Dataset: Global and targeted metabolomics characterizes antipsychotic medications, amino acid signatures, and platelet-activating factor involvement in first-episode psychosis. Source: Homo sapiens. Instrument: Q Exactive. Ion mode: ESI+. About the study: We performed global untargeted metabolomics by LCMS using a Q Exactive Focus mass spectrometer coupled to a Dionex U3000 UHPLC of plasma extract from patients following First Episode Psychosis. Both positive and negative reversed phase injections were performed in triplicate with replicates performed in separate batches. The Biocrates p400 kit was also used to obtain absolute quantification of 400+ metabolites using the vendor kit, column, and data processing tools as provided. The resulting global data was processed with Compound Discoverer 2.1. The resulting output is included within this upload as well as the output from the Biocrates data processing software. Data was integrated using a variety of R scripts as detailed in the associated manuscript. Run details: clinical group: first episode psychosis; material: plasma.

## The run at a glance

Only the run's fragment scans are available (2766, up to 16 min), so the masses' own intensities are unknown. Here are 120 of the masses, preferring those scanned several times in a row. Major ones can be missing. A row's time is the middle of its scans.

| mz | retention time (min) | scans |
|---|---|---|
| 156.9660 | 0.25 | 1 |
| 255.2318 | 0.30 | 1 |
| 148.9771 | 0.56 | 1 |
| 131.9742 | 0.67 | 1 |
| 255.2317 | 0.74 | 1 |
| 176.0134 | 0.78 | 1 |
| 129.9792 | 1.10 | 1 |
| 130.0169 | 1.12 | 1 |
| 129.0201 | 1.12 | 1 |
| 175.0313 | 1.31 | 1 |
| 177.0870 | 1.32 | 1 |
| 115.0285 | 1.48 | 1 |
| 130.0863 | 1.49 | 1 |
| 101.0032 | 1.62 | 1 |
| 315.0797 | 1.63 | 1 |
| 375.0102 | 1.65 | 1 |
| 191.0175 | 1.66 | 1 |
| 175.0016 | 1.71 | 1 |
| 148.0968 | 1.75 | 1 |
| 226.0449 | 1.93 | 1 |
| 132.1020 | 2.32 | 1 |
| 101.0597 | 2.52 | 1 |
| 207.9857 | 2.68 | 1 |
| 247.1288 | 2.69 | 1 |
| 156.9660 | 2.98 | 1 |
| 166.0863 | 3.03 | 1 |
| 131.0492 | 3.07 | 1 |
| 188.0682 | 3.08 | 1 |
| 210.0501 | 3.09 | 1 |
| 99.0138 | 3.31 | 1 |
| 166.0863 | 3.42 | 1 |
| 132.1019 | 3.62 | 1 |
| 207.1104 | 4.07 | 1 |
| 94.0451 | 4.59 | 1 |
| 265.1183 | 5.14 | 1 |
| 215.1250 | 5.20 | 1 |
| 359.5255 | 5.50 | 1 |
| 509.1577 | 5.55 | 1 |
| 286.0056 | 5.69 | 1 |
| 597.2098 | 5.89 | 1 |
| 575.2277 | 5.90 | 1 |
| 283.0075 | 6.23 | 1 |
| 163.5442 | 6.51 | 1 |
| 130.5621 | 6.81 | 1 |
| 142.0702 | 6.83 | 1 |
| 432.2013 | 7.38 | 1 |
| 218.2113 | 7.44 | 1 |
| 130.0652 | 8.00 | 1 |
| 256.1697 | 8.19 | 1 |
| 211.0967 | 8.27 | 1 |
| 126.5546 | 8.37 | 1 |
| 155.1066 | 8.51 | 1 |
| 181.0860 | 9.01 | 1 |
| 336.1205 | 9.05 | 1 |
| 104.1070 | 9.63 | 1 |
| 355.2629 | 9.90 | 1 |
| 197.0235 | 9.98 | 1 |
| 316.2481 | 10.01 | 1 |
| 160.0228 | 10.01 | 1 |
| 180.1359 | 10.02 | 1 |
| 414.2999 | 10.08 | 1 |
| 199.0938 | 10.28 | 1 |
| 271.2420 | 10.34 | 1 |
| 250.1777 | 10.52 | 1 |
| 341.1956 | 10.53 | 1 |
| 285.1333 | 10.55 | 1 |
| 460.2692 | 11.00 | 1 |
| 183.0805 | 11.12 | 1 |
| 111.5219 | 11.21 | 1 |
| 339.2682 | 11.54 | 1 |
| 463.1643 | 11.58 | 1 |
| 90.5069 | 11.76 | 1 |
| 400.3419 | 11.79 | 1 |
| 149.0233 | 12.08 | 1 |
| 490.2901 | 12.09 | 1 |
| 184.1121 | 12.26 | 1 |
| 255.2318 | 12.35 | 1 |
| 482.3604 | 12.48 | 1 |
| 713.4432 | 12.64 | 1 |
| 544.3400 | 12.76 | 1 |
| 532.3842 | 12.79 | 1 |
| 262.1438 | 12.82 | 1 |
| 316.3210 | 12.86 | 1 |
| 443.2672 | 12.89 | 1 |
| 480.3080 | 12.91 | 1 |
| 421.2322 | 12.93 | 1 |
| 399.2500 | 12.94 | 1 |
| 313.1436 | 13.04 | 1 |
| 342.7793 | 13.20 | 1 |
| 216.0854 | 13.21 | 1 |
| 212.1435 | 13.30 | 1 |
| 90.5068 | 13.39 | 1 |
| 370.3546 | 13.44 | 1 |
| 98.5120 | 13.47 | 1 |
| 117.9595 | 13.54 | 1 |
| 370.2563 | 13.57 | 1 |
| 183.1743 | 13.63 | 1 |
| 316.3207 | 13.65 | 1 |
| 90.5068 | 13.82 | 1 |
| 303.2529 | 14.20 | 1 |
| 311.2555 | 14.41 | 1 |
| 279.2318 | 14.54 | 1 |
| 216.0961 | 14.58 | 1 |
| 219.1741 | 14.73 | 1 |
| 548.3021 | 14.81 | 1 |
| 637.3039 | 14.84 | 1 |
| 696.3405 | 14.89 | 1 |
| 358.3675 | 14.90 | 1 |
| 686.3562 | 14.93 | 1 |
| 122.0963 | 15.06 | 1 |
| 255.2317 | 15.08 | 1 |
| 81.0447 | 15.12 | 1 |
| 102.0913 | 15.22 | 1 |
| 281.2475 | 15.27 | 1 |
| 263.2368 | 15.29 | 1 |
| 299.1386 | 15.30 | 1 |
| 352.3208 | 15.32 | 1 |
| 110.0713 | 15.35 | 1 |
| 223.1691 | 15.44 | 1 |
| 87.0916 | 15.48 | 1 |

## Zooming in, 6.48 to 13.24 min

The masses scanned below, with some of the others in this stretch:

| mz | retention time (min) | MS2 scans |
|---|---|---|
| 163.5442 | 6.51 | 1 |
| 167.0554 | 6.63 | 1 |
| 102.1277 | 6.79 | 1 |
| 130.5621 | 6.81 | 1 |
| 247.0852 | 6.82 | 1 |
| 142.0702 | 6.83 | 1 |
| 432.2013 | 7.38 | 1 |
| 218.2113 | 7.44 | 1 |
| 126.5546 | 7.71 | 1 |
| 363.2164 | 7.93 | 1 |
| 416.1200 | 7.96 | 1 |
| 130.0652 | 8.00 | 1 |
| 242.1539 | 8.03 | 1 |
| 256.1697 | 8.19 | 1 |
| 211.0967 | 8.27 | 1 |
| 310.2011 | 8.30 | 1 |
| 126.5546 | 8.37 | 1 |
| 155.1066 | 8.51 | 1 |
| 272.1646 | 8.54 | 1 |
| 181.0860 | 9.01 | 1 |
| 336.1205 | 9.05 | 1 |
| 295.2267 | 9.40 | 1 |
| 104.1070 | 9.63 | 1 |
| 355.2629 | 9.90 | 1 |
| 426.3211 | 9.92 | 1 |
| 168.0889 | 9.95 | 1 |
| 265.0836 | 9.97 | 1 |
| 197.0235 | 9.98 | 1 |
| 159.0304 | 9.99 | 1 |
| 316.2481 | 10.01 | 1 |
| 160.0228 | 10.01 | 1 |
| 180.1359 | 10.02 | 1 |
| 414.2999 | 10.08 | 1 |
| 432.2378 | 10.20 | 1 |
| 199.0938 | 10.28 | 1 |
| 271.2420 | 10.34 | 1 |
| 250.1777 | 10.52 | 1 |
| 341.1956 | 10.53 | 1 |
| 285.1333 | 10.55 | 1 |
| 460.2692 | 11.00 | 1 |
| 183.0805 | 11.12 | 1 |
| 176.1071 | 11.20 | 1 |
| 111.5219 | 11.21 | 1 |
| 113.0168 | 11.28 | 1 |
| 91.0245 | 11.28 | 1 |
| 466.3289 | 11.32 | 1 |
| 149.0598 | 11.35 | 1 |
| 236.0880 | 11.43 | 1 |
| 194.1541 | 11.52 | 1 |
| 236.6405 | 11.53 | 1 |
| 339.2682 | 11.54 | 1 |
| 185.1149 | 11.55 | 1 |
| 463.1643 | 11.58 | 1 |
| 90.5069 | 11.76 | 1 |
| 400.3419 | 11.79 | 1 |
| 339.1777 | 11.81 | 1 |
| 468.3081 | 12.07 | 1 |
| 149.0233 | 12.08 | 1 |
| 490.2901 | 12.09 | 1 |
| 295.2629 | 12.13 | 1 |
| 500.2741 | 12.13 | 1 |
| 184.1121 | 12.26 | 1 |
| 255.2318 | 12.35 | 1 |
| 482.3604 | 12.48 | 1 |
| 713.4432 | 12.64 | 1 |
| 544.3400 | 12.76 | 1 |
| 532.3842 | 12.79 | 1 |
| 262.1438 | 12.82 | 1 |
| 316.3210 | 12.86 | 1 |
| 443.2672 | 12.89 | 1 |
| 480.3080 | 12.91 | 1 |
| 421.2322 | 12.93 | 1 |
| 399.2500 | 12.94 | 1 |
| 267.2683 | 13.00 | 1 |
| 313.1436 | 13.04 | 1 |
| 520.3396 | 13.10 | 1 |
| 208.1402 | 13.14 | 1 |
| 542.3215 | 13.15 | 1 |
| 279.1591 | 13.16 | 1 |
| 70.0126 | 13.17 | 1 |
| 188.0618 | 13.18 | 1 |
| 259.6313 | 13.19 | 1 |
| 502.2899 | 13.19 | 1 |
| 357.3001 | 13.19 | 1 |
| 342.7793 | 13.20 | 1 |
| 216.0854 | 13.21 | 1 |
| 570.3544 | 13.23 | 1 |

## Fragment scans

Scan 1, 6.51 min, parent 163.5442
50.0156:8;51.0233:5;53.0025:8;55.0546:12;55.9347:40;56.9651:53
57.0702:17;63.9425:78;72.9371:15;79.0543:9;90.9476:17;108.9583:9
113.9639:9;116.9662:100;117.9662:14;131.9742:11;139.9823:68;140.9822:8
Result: Likely inorganic or metal-containing ion.

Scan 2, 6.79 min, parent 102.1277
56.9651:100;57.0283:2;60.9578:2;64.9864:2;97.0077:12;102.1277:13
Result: Best ion formula, uncertain: C6H16N+. This spectrum alone may not be enough to confirm it. Much of the strong signal is not assigned to this ion.

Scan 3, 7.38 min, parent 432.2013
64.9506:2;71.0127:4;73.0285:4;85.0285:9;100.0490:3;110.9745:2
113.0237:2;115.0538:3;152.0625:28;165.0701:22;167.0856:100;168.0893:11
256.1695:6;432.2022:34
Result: Level 2: Diphenhydramine N-glucuronide | C23H29NO7 | [M+H]+ | C[N+](C)(CCOC(c1ccccc1)c1ccccc1)C1OC(C(=O)[O-])C(O)C(O)C1O.
Annotated peaks: m/z 71.0127 C3H3O2+ | m/z 73.0285 C3H5O2+ | m/z 85.0285 C4H5O2+ | m/z 113.0237 C5H5O3+ | m/z 152.0625 C12H8+• | m/z 165.0701 C13H9+ | m/z 167.0856 C13H11+ from *C(c1ccccc1)c1ccccc1 | m/z 432.2022 precursor

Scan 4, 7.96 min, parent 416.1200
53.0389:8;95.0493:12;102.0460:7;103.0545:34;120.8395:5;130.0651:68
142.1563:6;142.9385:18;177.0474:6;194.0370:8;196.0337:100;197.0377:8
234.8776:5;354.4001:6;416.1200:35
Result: By mass alone: 130.0651 C9H8N+, 103.0545 C8H7+, 95.0493 C6H7O+, 53.0389 C4H5+. Commonly read as 130.0651 (indole methylene), though other structures fit.

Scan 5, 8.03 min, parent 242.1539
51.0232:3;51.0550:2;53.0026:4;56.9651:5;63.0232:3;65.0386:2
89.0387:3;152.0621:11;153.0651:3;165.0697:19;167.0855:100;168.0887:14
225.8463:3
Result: The ion is C16H20NO+.
Annotated peaks: m/z 152.0621 C12H8+• | m/z 165.0697 C13H9+ | m/z 167.0855 C13H11+ (C3H9NO lost)

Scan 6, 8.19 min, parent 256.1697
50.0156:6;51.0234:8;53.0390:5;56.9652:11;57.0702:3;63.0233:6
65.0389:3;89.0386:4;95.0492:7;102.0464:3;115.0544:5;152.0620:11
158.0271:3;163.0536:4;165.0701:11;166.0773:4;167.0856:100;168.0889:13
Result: The ion is C17H22NO+.
Annotated peaks: m/z 51.0234 C4H3+ | m/z 53.0390 C4H5+ | m/z 63.0233 C5H3+ (C12H19NO lost) | m/z 95.0492 C6H7O+ (C11H15N lost) | m/z 115.0544 C9H7+ (C8H15NO lost) | m/z 152.0620 C12H8+• | m/z 167.0856 C13H11+ (C4H11NO lost)

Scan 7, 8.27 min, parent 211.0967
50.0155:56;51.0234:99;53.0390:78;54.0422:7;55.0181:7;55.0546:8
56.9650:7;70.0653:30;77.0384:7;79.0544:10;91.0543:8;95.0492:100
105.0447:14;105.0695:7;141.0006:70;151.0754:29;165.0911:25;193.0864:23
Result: Ion C11H15O4+; neutral C11H14O4, RDBE 5; structure open.
Annotated peaks: m/z 50.0155 C4H2+• | m/z 51.0234 C4H3+ (C7H12O4 lost) | m/z 53.0390 C4H5+ (C7H10O4 lost) | m/z 55.0181 C3H3O+ (C8H12O3 lost) | m/z 55.0546 C4H7+ (C7H8O4 lost) | m/z 77.0384 C6H5+ (C5H10O4 lost) | m/z 79.0544 C6H7+ (C5H8O4 lost) | m/z 91.0543 C7H7+ (C4H8O4 lost) | m/z 95.0492 C6H7O+ (C5H8O3 lost) | m/z 105.0695 C8H9+ (C3H6O4 lost) | m/z 151.0754 C9H11O2+ (C2H4O2 lost) | m/z 165.0911 C10H13O2+ (CH2O2 lost) | m/z 193.0864 C11H13O3+ (H2O lost)

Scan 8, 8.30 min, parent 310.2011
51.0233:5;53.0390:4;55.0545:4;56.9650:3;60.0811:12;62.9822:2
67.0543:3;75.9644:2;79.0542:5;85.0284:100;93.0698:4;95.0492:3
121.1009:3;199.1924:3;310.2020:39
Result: The ion is C17H28NO4+. Likely class: Fatty Acyls.
Annotated peaks: m/z 51.0233 C4H3+ | m/z 53.0390 C4H5+ | m/z 60.0811 C3H10N+ | m/z 79.0542 C6H7+ | m/z 85.0284 C4H5O2+ | m/z 310.2020 precursor

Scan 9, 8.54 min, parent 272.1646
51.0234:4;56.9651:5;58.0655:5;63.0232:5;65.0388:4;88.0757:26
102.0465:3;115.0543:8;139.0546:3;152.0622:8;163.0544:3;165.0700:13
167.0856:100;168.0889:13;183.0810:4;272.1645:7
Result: C17H21NO2, [M+H]+: Diphenhydramine-N-oxide or an isomer (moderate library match). C[N+](C)([O-])CCOC(c1ccccc1)c1ccccc1.
Annotated peaks: m/z 58.0655 C3H8N+ | m/z 88.0757 C4H10NO+ (C13H12O lost) | m/z 167.0856 C13H11+ (C4H11NO2 lost) | m/z 272.1645 precursor

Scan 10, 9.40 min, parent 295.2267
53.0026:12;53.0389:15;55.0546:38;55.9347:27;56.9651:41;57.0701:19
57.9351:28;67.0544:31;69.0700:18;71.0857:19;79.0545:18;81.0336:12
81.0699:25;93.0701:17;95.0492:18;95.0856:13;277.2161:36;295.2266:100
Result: Ion C18H31O3+, likely [M+H]+ of C18H30O3; structure open.
Annotated peaks: m/z 53.0026 C3HO+ | m/z 53.0389 C4H5+ | m/z 55.0546 C4H7+ | m/z 57.0701 C4H9+ | m/z 67.0544 C5H7+ | m/z 69.0700 C5H9+ | m/z 71.0857 C5H11+ | m/z 79.0545 C6H7+ | m/z 81.0336 C5H5O+ | m/z 81.0699 C6H9+ | m/z 93.0701 C7H9+ | m/z 95.0492 C6H7O+ | m/z 95.0856 C7H11+ | m/z 277.2161 C18H29O2+ (H2O lost) | m/z 295.2266 precursor

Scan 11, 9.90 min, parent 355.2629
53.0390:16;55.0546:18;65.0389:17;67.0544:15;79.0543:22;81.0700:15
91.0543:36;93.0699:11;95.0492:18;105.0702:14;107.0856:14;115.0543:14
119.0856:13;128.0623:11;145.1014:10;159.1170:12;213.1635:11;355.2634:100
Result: The ion is C24H35O2+. Likely class: Steroids and steroid derivatives.
Annotated peaks: m/z 53.0390 C4H5+ | m/z 55.0546 C4H7+ | m/z 65.0389 C5H5+ | m/z 67.0544 C5H7+ | m/z 79.0543 C6H7+ | m/z 81.0700 C6H9+ | m/z 91.0543 C7H7+ | m/z 93.0699 C7H9+ | m/z 95.0492 C6H7O+ | m/z 105.0702 C8H9+ | m/z 107.0856 C8H11+ | m/z 115.0543 C9H7+ | m/z 119.0856 C9H11+ | m/z 128.0623 C10H8+• | m/z 145.1014 C11H13+ | m/z 159.1170 C12H15+ (C12H20O2 lost) | m/z 213.1635 C16H21+ (C8H14O2 lost) | m/z 355.2634 precursor

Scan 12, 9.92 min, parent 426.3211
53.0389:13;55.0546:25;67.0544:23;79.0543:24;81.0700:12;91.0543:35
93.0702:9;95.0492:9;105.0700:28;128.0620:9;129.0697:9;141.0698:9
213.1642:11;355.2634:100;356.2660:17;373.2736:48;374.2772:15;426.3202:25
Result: [M+NH4]+ of C24H40O5: cholic acid, CC(CCC(=O)O)C1CCC2C3C(O)CC4CC(O)CCC4(C)C3CC(O)C12C, or an isomer much like it.
Chance of each structure for C24H40O5 [M+NH4]+: cholic acid, CC(CCC(=O)O)C1CCC2C3C(O)CC4CC(O)CCC4(C)C3CC(O)C12C 48% | CC(CCC(=O)O)C1C(O)CC2C3C(O)CC4CCCCC4(C)C3CC(O)C21C 8% | avicholic acid, CC(CCC(=O)O)C1C(O)CC2C3C(O)CC4CC(O)CCC4(C)C3CCC21C 6% | 1,3,12-Trihydroxycholan-24-oic acid, CC(CCC(=O)O)C1CCC2C3CCC4CC(O)CC(O)C4(C)C3CC(O)C12C 5% | 3a,7a,14a-(OH)3-5b-cholanic acid, CC(CCC(=O)O)C1CCC2(O)C3C(O)CC4CC(O)CCC4(C)C3CCC12C 4% | something else 29%
Annotated peaks: m/z 53.0389 C4H5+ | m/z 55.0546 C4H7+ | m/z 67.0544 C5H7+ | m/z 79.0543 C6H7+ | m/z 81.0700 C6H9+ | m/z 91.0543 C7H7+ | m/z 93.0702 C7H9+ | m/z 95.0492 C6H7O+ | m/z 105.0700 C8H9+ | m/z 129.0697 C10H9+ | m/z 141.0698 C11H9+ | m/z 213.1642 C16H21+ | m/z 355.2634 C24H35O2+ | m/z 373.2736 C24H37O3+ (2 H2O + NH3 lost) | m/z 426.3202 precursor

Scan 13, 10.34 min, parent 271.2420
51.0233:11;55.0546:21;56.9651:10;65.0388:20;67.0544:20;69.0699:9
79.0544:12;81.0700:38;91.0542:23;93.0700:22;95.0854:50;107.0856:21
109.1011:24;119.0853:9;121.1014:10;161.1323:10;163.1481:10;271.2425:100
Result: The ion is C20H31+.
Annotated peaks: m/z 51.0233 C4H3+ | m/z 55.0546 C4H7+ | m/z 65.0388 C5H5+ | m/z 67.0544 C5H7+ | m/z 69.0699 C5H9+ | m/z 79.0544 C6H7+ (C14H24 lost) | m/z 81.0700 C6H9+ (C14H22 lost) | m/z 91.0542 C7H7+ (C13H24 lost) | m/z 93.0700 C7H9+ (C13H22 lost) | m/z 95.0854 C7H11+ (C13H20 lost) | m/z 107.0856 C8H11+ (C12H20 lost) | m/z 109.1011 C8H13+ (C12H18 lost) | m/z 119.0853 C9H11+ (C11H20 lost) | m/z 121.1014 C9H13+ (C11H18 lost) | m/z 161.1323 C12H17+ (C8H14 lost) | m/z 163.1481 C12H19+ (C8H12 lost) | m/z 271.2425 precursor

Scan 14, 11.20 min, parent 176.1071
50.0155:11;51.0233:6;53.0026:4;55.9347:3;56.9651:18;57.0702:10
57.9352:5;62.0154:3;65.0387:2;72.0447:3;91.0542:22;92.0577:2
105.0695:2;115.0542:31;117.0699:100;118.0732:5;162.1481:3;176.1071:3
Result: The ion is C11H14NO+.
Annotated peaks: m/z 50.0155 C4H2+• | m/z 51.0233 C4H3+ (C7H11NO lost) | m/z 57.0702 C4H9+ (C7H5NO lost) | m/z 91.0542 C7H7+ (C4H7NO lost) | m/z 115.0542 C9H7+ (C2H7NO lost) | m/z 117.0699 C9H9+ (C2H5NO lost) | m/z 176.1071 precursor

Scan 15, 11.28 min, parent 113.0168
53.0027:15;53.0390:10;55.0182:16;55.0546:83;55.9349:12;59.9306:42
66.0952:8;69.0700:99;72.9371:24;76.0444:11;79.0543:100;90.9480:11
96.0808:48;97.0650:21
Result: By mass alone: 53.0390 C4H5+.

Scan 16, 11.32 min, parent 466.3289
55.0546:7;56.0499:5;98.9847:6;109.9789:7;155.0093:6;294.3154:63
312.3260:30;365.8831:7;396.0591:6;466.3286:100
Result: Ion C23H49NO6P+, likely [M+H]+ of C23H48NO6P; structure open.
Chance of each structure for C23H48NO6P [M+H]+: CCCCCCCCC=CCCCCCCCCNCCOP(=O)(O)OCC(O)CO (in silico) 9% | something else 91%
Annotated peaks: m/z 55.0546 C4H7+ | m/z 56.0499 C3H6N+ | m/z 98.9847 H4O4P+ | m/z 294.3154 C20H40N+ (C3H9O6P lost) | m/z 312.3260 C20H42NO+ (C3H7O5P lost) | m/z 466.3286 precursor

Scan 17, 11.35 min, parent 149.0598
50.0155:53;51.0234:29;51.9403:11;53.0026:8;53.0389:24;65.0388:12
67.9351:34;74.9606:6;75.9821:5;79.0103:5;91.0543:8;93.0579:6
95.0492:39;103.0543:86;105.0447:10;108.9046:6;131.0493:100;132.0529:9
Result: Ion C9H9O2+, likely [M+H]+ of C9H8O2; structure open.
Chance of each structure for C9H8O2 [M+H]+: Cinnamic acid, O=C(O)C=Cc1ccccc1 16% | something else 84%
Annotated peaks: m/z 50.0155 C4H2+• | m/z 51.0234 C4H3+ (C5H6O2 lost) | m/z 53.0026 C3HO+ (C6H8O lost) | m/z 53.0389 C4H5+ (C5H4O2 lost) | m/z 65.0388 C5H5+ (C4H4O2 lost) | m/z 91.0543 C7H7+ (C2H2O2 lost) | m/z 95.0492 C6H7O+ (C3H2O lost) | m/z 103.0543 C8H7+ (CH2O2 lost) | m/z 131.0493 C9H7O+ (H2O lost)

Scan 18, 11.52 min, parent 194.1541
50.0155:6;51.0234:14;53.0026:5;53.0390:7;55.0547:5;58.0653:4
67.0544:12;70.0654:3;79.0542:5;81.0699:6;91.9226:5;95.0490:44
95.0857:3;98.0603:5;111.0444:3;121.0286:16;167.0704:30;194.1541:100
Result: Best ion formula, uncertain: C12H20NO+.
Chance of each structure for C12H19NO [M+H]+: 1-azatricyclo[7.3.1.05,13]tridecan-2-one, O=C1CCC2CCCC3CCCN1C32 21% | something else 79%
Annotated peaks: m/z 50.0155 C4H2+• | m/z 51.0234 C4H3+ (C8H17NO lost) | m/z 53.0026 C3HO+ (C9H19N lost) | m/z 53.0390 C4H5+ (C8H15NO lost) | m/z 55.0547 C4H7+ (C8H13NO lost) | m/z 58.0653 C3H8N+ (C9H12O lost) | m/z 67.0544 C5H7+ (C7H13NO lost) | m/z 70.0654 C4H8N+ (C8H12O lost) | m/z 79.0542 C6H7+ (C6H13NO lost) | m/z 81.0699 C6H9+ (C6H11NO lost) | m/z 95.0490 C6H7O+ (C6H13N lost) | m/z 95.0857 C7H11+ (C5H9NO lost) | m/z 98.0603 C5H8NO+ (C7H12 lost) | m/z 194.1541 precursor

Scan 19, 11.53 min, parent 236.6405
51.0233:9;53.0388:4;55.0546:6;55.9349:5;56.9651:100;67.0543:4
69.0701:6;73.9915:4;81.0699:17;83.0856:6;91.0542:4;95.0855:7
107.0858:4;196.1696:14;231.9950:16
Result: Unassigned.

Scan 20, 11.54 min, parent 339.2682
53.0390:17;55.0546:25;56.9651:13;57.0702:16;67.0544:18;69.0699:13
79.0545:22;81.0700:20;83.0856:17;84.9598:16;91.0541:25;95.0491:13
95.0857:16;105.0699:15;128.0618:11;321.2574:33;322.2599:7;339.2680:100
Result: Best ion formula, uncertain: C24H35O+.
Annotated peaks: m/z 53.0390 C4H5+ | m/z 55.0546 C4H7+ | m/z 57.0702 C4H9+ | m/z 67.0544 C5H7+ | m/z 69.0699 C5H9+ | m/z 79.0545 C6H7+ | m/z 81.0700 C6H9+ | m/z 83.0856 C6H11+ | m/z 91.0541 C7H7+ | m/z 95.0491 C6H7O+ | m/z 95.0857 C7H11+ | m/z 105.0699 C8H9+ | m/z 128.0618 C10H8+• | m/z 321.2574 C24H33+ (H2O lost) | m/z 339.2680 precursor

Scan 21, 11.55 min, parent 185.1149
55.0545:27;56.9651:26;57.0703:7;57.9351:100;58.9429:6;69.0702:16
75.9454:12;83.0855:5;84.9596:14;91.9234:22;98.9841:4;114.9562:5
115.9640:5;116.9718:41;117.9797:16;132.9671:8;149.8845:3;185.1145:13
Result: By mass alone: 57.0703 C4H9+.

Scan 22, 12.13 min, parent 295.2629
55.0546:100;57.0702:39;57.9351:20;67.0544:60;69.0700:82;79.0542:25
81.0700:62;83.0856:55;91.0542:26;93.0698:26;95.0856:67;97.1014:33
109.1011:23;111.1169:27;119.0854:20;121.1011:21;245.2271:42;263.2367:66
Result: The ion is C19H35O2+.
Annotated peaks: m/z 55.0546 C4H7+ | m/z 57.0702 C4H9+ | m/z 67.0544 C5H7+ | m/z 69.0700 C5H9+ | m/z 79.0542 C6H7+ | m/z 81.0700 C6H9+ | m/z 83.0856 C6H11+ | m/z 91.0542 C7H7+ | m/z 93.0698 C7H9+ | m/z 95.0856 C7H11+ | m/z 97.1014 C7H13+ (C12H22O2 lost) | m/z 109.1011 C8H13+ (C11H22O2 lost) | m/z 111.1169 C8H15+ (C11H20O2 lost) | m/z 119.0854 C9H11+ | m/z 121.1011 C9H13+ (C10H22O2 lost) | m/z 245.2271 C18H29+ | m/z 263.2367 C18H31O+ (CH4O lost)

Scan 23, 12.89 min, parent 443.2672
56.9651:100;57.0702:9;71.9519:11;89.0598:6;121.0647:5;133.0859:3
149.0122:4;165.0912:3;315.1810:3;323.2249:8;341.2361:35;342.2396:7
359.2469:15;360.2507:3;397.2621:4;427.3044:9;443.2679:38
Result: By mass alone: 121.0647 C8H9O+, 89.0598 C4H9O2+, 57.0702 C4H9+.

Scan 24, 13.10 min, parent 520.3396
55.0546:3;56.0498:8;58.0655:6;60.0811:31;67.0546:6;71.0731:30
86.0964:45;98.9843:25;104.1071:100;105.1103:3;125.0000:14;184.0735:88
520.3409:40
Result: Lipid: LPC 18:2 (C26H50NO7P, [M+H]+).
Annotated peaks: m/z 56.0498 C3H6N+ | m/z 58.0655 C3H8N+ | m/z 60.0811 C3H10N+ | m/z 67.0546 C5H7+ | m/z 86.0964 C5H12N+ | m/z 98.9843 H4O4P+ | m/z 104.1071 C5H14NO+ | m/z 125.0000 C2H6O4P+ | m/z 184.0735 C5H15NO4P+ | m/z 520.3409 precursor

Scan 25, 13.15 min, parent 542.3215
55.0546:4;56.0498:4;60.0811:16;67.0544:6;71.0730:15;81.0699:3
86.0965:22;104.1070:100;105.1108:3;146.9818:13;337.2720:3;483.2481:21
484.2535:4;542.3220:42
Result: Elutes with scan 24, and the two masses fit one molecule, C26H50NO7P, as [M+H]+ there and [M+Na]+ here. That would make the ion C26H50NNaO7P+.
Annotated peaks: m/z 55.0546 C4H7+ | m/z 56.0498 C3H6N+ | m/z 60.0811 C3H10N+ | m/z 67.0544 C5H7+ | m/z 86.0965 C5H12N+ | m/z 104.1070 C5H14NO+ | m/z 146.9818 C2H5NaO4P+ | m/z 483.2481 C23H41NaO7P+ (C3H9N lost) | m/z 542.3220 precursor

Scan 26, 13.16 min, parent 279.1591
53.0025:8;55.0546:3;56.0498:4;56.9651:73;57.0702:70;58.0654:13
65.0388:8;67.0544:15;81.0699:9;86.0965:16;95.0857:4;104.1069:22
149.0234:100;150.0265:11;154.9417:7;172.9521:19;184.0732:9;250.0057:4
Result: By mass alone: 104.1069 C5H14NO+, 86.0965 C5H12N+, 81.0699 C6H9+, 67.0544 C5H7+, 65.0388 C5H5+, 58.0654 C3H8N+, 57.0702 C4H9+. Commonly read as 104.1069 (choline), though other structures fit.

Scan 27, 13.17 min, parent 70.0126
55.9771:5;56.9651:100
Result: Likely inorganic or metal-containing ion. A better scan would help confirm this.

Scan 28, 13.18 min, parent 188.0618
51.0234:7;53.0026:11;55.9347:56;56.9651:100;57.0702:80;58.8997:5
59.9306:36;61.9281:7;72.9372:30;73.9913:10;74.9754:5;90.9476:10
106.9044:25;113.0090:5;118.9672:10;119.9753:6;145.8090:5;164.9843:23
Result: Not annotated.

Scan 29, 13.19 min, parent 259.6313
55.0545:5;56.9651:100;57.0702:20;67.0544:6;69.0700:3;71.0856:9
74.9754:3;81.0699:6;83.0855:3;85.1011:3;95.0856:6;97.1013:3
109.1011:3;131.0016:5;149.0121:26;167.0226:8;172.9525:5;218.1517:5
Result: By mass alone: 57.0702 C4H9+, 55.0545 C4H7+.

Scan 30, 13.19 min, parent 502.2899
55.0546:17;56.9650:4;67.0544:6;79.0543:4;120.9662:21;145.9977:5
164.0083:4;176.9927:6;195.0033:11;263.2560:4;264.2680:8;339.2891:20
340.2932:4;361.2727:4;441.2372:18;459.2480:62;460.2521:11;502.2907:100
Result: Ion C23H46NNaO7P+, likely [M+Na]+ of C23H46NO7P; structure open.
Annotated peaks: m/z 55.0546 C4H7+ | m/z 67.0544 C5H7+ | m/z 79.0543 C6H7+ | m/z 145.9977 C2H6NNaO3P+ | m/z 164.0083 C2H8NNaO4P+ | m/z 176.9927 C3H7NaO5P+ | m/z 195.0033 C3H9NaO6P+ | m/z 264.2680 C18H34N+ | m/z 339.2891 C21H39O3+ (C2H7NNaO4P lost) | m/z 361.2727 C21H38NaO3+ (C2H8NO4P lost) | m/z 441.2372 C21H39NaO6P+ (C2H7NO lost) | m/z 459.2480 C21H41NaO7P+ (C2H5N lost) | m/z 502.2907 precursor

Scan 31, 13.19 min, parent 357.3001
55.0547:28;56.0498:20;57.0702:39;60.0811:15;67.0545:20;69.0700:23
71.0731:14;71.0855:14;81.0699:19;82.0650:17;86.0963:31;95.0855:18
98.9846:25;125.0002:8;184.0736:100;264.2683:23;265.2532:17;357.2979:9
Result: By mass alone: 95.0855 C7H11+, 86.0963 C5H12N+, 82.0650 C5H8N+, 81.0699 C6H9+, 71.0855 C5H11+, 69.0700 C5H9+, 67.0545 C5H7+, 60.0811 C3H10N+, 57.0702 C4H9+, 56.0498 C3H6N+, 55.0547 C4H7+.

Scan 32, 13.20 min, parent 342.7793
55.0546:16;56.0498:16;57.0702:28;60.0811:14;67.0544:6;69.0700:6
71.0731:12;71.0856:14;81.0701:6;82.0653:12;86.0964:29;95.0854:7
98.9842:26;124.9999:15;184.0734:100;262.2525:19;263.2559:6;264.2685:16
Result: By mass alone: 95.0854 C7H11+, 86.0964 C5H12N+, 82.0653 C5H8N+, 81.0701 C6H9+, 71.0856 C5H11+, 69.0700 C5H9+, 67.0544 C5H7+, 60.0811 C3H10N+, 57.0702 C4H9+, 56.0498 C3H6N+, 55.0546 C4H7+.

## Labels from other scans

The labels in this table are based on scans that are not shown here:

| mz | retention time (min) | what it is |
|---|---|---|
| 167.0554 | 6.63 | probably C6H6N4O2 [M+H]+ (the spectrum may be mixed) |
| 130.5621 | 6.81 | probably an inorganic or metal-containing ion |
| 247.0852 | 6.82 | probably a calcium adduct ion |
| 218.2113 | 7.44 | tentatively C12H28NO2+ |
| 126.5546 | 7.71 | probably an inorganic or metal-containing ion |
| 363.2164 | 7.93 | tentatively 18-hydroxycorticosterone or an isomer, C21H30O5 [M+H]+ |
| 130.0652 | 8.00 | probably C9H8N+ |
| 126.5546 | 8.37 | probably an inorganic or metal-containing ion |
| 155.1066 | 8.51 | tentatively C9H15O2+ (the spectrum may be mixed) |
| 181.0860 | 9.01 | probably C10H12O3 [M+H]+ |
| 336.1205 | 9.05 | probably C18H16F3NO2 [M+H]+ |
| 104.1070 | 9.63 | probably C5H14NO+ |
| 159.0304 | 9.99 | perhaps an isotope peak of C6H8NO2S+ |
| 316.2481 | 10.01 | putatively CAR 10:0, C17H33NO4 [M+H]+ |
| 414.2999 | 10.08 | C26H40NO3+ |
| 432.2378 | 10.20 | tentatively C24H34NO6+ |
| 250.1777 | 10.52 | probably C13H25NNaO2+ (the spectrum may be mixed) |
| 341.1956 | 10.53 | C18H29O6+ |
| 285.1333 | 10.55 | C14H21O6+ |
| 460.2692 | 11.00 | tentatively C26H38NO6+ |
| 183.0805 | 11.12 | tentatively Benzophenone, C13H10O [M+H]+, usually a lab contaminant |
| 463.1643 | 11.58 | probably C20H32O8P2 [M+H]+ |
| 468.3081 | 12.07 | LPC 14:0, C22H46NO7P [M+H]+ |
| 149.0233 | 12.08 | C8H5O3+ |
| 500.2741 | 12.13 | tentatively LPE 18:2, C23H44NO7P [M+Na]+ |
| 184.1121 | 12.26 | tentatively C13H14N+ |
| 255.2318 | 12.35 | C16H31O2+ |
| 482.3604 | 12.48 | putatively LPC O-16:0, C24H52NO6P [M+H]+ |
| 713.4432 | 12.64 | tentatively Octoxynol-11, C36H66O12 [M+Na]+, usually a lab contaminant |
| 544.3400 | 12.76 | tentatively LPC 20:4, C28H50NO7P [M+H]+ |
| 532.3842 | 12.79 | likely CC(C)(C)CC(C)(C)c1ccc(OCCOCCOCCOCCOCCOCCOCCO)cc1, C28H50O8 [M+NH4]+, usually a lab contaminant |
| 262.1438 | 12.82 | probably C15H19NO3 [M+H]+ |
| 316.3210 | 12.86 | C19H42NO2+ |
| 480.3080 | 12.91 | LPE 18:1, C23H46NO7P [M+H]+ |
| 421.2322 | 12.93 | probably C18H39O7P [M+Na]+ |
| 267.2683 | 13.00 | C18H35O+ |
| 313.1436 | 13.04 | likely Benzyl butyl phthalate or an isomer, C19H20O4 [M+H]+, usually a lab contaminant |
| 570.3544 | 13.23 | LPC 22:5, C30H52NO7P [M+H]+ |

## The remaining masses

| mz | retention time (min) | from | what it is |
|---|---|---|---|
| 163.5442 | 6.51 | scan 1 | probably an inorganic or metal-containing ion |
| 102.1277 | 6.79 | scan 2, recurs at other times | tentatively C6H16N+ (the spectrum may be mixed) (perhaps background, or a peak's tail) |
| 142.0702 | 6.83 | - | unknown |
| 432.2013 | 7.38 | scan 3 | putatively Diphenhydramine N-glucuronide, C23H29NO7 [M+H]+ |
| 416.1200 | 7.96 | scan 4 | unknown |
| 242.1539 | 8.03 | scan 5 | C16H20NO+ |
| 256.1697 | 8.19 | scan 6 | C17H22NO+ |
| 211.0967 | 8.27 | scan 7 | C11H15O4+ |
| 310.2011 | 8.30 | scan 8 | C17H28NO4+ |
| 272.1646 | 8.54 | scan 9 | tentatively Diphenhydramine-N-oxide or an isomer, C17H21NO2 [M+H]+ |
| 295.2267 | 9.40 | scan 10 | probably C18H30O3 [M+H]+ |
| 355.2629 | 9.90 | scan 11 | C24H35O2+ |
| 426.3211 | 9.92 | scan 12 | cholic acid or an isomer, C24H40O5 [M+NH4]+ |
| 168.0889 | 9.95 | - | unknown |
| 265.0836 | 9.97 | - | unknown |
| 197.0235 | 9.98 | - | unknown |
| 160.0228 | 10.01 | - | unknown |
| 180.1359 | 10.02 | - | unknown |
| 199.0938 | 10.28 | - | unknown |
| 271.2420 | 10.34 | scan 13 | C20H31+ |
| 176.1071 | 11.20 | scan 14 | C11H14NO+ |
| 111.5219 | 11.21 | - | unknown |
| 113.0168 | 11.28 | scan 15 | unknown |
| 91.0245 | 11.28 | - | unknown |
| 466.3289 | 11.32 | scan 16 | probably C23H48NO6P [M+H]+ |
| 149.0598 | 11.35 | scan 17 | probably C9H8O2 [M+H]+ |
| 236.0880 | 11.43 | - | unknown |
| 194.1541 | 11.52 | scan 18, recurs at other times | tentatively C12H20NO+ (perhaps background, or a peak's tail) |
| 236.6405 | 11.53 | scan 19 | unknown |
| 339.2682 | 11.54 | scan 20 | tentatively C24H35O+ |
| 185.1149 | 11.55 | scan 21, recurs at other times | unknown (perhaps background, or a peak's tail) |
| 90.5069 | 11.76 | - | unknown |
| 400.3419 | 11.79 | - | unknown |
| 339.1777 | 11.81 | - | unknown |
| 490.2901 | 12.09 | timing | probably [M+Na]+ of the molecule that gives 468.3081 (LPC 14:0) |
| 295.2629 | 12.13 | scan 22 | C19H35O2+ |
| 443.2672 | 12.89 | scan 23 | unknown |
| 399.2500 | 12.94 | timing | probably [M+H]+ of the molecule that gives 421.2322 (C18H39O7P) |
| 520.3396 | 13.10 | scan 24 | LPC 18:2, C26H50NO7P [M+H]+ |
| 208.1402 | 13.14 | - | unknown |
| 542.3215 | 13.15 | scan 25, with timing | probably [M+Na]+ of the molecule that gives 520.3396 (LPC 18:2) |
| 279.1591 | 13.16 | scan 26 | unknown |
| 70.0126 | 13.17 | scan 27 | probably an inorganic or metal-containing ion |
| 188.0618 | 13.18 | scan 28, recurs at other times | unknown (perhaps background, or a peak's tail) |
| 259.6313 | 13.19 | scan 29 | unknown |
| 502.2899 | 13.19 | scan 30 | probably C23H46NO7P [M+Na]+ |
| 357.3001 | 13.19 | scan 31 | unknown |
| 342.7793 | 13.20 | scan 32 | unknown |
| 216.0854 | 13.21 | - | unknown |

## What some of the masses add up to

- At 12.07 min, 2 masses probably come from one molecule, LPC 14:0 (C22H46NO7P): 468.3081 [M+H]+ and 490.2901 [M+Na]+.
- At 12.93 min, 2 masses probably come from one molecule, C18H39O7P: 421.2322 [M+Na]+ and 399.2500 [M+H]+.
- At 13.10 min, 2 masses probably come from one molecule, LPC 18:2 (C26H50NO7P): 520.3396 [M+H]+ and 542.3215 [M+Na]+.